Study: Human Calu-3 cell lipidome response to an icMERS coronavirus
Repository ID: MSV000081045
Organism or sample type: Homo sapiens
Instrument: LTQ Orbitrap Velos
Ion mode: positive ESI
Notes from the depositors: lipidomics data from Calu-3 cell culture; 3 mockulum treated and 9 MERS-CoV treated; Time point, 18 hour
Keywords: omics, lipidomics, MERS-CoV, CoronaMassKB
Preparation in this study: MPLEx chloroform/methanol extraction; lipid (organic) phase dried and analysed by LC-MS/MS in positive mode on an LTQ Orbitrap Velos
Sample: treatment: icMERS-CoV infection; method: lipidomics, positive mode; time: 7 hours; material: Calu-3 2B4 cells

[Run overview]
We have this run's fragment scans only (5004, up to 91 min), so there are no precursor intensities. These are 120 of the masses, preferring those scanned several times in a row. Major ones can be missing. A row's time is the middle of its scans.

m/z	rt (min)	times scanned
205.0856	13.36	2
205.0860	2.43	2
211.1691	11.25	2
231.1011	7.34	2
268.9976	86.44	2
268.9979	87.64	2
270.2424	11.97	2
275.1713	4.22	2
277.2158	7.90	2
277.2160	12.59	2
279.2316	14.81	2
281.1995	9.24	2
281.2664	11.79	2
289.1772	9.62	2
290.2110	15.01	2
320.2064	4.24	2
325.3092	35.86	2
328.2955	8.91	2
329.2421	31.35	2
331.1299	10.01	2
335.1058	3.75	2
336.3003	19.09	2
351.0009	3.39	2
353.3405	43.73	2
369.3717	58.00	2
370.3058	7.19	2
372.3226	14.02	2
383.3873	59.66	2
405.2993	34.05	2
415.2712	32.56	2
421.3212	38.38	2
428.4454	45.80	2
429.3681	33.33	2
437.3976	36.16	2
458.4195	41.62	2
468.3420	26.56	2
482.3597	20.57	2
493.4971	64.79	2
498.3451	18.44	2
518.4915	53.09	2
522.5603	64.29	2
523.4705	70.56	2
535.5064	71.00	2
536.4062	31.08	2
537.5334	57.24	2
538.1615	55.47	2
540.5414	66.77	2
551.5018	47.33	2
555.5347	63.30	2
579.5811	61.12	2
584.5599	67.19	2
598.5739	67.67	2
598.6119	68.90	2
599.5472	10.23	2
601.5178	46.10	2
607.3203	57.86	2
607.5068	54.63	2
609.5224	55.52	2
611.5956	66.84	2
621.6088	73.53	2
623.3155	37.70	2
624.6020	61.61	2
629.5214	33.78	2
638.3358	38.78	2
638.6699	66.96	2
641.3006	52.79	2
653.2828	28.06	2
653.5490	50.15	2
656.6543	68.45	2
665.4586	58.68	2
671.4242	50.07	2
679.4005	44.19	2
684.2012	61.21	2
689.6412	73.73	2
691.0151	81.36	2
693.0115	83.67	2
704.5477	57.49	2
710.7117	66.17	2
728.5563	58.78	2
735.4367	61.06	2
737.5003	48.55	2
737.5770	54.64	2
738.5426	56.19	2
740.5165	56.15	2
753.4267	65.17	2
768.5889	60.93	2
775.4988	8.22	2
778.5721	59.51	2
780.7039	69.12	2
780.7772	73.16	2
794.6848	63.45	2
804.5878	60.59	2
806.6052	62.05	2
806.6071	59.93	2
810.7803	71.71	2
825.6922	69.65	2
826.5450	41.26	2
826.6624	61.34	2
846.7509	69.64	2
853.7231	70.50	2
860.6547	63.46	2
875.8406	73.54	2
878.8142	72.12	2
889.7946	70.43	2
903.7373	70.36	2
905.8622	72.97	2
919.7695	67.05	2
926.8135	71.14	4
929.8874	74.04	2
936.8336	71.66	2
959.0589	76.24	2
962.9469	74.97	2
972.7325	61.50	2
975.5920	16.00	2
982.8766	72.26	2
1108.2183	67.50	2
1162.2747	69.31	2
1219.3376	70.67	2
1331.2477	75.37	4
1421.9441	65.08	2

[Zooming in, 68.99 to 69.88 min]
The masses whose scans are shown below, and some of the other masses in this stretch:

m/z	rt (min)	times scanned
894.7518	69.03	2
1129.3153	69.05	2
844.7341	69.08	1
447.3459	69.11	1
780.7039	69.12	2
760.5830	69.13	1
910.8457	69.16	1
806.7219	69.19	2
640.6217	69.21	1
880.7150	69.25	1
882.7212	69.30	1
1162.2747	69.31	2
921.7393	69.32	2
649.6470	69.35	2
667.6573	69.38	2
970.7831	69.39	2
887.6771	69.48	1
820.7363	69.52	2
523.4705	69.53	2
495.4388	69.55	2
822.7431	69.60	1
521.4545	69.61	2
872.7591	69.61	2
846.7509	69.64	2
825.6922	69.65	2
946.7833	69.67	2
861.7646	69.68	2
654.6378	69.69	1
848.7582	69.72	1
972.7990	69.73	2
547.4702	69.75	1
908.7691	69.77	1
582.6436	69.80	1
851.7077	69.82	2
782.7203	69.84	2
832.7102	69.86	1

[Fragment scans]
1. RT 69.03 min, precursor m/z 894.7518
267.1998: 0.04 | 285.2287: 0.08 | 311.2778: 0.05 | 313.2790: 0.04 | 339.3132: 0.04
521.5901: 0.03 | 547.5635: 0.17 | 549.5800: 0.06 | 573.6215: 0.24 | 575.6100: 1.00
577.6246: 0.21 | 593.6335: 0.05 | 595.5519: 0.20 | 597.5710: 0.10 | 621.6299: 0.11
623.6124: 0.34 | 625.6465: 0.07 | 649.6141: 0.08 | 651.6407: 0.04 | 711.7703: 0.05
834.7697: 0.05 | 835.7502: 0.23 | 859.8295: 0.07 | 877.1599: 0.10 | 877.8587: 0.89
Fragments: 649.6141 C42H81O4+, 623.6124 C44H79O+. Tentative composition C57H100NO6+.

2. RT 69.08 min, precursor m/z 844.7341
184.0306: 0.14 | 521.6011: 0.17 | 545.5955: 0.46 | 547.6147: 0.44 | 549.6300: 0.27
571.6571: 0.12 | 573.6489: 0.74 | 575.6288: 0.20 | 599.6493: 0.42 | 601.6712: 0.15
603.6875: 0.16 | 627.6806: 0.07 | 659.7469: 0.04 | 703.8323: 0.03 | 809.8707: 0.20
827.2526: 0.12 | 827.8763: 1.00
Tentative composition C53H98NO6+. A better scan would help confirm this.

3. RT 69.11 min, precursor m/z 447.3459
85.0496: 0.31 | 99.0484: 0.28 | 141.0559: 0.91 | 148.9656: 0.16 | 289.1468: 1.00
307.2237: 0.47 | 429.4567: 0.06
Ion formula C28H47O4+; adduct and structure open. A better scan would help confirm this. Some main peaks are unassigned, so the spectrum may be mixed.

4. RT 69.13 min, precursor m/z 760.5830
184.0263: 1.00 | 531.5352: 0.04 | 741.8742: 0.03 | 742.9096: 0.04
Tentative composition C42H83NO8P+. A better scan would help confirm this. Some main peaks are unassigned, so the spectrum may be mixed.

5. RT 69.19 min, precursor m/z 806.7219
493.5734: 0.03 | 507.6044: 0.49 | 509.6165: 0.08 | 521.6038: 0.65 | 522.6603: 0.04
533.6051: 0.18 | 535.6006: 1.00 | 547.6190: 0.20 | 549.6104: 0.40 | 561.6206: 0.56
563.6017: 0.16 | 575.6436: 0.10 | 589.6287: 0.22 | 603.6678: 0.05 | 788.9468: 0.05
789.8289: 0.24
Tentative composition C50H96NO6+.

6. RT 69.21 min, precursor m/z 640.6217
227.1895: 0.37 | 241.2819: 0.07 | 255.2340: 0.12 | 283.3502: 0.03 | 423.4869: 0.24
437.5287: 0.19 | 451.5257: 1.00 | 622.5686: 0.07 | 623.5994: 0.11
Tentative composition C40H82NO4+. (p = 0.89)

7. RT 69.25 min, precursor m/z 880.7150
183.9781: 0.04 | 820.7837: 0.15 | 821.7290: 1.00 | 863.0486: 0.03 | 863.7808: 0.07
Tentative composition C50H100NNaO7P+. A better scan would help confirm this.

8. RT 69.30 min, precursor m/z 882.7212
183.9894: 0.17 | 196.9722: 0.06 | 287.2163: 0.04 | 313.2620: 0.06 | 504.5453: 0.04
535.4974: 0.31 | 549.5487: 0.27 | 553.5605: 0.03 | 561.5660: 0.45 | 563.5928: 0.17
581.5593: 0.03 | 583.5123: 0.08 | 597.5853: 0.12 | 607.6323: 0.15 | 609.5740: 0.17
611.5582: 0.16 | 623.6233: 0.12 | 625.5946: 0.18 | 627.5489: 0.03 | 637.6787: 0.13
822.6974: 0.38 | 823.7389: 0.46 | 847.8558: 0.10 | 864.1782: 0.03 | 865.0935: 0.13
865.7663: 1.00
Tentative composition C52H99NO7P+. What was isolated is the M+2 isotope of that ion.

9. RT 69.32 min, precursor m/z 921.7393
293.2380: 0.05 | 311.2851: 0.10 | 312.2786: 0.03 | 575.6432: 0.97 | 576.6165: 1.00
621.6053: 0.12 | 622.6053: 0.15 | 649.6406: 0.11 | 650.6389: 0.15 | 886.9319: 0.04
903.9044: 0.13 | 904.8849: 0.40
Tentative composition C54H102N2O7P+. Another ion of the same compound would help confirm this.

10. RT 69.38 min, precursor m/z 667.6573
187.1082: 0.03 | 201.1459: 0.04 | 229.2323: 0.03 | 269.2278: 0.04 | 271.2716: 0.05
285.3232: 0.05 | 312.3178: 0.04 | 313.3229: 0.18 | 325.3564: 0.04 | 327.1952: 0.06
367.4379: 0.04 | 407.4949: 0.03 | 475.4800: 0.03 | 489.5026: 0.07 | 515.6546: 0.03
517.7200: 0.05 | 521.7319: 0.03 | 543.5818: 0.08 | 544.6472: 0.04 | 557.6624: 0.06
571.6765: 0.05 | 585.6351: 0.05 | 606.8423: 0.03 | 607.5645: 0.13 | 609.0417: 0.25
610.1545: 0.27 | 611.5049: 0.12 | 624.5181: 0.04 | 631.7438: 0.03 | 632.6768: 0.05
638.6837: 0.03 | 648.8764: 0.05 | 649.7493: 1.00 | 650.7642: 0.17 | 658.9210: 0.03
Tentative composition C43H87O4+. A better scan would help confirm this. Some main peaks are unassigned, so the spectrum may be mixed.

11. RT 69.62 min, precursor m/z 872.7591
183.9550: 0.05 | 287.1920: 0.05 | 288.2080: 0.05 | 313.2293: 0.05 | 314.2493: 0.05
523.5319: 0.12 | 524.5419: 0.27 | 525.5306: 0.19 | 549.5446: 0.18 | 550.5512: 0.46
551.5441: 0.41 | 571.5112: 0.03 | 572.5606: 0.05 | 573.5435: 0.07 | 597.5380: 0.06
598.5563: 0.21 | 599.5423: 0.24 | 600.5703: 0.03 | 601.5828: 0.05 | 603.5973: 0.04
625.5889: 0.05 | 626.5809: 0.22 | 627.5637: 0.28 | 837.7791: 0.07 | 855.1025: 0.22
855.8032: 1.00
Tentative composition C55H100NO6+. What was isolated is the M+2 isotope of that ion.

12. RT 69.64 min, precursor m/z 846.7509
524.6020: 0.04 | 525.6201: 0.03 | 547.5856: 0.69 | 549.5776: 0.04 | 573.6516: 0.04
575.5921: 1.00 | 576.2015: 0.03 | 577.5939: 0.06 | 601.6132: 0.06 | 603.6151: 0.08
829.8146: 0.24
Tentative composition C53H100NO6+. A better scan would help confirm this.

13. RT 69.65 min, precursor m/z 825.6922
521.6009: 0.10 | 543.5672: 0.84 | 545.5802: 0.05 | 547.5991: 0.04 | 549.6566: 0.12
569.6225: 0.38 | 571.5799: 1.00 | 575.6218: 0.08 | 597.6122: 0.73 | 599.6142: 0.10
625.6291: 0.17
Ion formula C51H94NaO6+; adduct and structure open. A better scan would help confirm this.

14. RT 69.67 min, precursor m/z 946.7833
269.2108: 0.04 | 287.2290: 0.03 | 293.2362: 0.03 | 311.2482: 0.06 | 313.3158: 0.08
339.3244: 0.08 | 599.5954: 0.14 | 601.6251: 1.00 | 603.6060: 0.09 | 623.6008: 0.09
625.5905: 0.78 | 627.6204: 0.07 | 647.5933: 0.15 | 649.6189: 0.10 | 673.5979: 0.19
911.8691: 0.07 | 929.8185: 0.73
Tentative composition C61H104NO6+.

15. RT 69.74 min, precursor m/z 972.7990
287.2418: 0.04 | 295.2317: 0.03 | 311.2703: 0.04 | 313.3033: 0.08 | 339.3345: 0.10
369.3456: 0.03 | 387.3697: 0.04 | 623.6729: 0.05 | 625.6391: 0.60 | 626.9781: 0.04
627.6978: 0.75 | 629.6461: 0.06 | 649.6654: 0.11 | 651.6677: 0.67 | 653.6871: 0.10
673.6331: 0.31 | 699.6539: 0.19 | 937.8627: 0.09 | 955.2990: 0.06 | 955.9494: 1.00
Peaks explained: 673.6331 C41H85O6+, 651.6677 C43H87O3+, 649.6654 C47H85+, 623.6729 C42H87O2+. Tentative composition C63H106NO6+. (p = 0.81) Likely class: Glycerolipids.

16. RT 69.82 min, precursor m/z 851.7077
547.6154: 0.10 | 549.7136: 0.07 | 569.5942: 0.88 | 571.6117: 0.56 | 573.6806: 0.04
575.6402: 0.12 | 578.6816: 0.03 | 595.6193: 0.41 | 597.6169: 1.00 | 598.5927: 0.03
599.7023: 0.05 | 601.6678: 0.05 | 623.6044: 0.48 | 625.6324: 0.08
Ion formula C53H96NaO6+; adduct and structure open. A better scan would help confirm this.

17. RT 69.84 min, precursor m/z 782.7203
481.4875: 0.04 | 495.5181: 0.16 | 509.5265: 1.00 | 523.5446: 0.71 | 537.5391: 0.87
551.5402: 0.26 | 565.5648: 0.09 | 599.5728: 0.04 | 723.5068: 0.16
Assigned ions: 551.5402 C36H71O3+, 523.5446 C35H71O2+. Ion formula C48H96NO6+; adduct and structure open.

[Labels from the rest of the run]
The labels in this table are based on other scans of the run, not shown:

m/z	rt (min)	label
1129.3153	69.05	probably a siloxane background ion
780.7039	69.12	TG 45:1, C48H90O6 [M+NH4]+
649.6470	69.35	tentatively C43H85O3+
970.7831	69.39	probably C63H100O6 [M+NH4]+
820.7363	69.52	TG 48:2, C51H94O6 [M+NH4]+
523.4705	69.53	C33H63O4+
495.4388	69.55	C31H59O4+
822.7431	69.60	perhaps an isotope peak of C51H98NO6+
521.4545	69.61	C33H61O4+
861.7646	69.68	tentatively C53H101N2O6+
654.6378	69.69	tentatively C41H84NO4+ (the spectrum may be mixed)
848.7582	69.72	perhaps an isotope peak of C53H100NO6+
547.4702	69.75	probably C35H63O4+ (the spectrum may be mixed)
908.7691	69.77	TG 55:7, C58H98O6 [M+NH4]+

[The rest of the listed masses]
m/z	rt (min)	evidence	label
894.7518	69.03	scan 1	tentatively C57H100NO6+
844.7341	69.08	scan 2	tentatively C53H98NO6+
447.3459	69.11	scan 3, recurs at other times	probably C28H47O4+ (the spectrum may be mixed) (perhaps background, or a peak's tail)
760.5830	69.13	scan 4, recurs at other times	tentatively C42H83NO8P+ (the spectrum may be mixed) (perhaps background, or a peak's tail)
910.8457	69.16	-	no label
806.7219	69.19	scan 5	tentatively C50H96NO6+
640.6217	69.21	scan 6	tentatively C40H82NO4+
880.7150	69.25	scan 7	tentatively C50H100NNaO7P+
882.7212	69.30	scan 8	perhaps an isotope peak of C52H99NO7P+
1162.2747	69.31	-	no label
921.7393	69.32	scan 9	tentatively C54H102N2O7P+
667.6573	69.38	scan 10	tentatively C43H87O4+ (the spectrum may be mixed)
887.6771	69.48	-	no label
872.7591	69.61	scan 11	perhaps an isotope peak of C55H100NO6+
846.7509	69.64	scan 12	tentatively C53H100NO6+
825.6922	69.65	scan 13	probably C51H94NaO6+
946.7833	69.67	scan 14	tentatively C61H104NO6+
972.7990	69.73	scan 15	tentatively C63H106NO6+
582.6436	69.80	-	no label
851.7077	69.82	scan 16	probably C53H96NaO6+
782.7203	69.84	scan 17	probably C48H96NO6+
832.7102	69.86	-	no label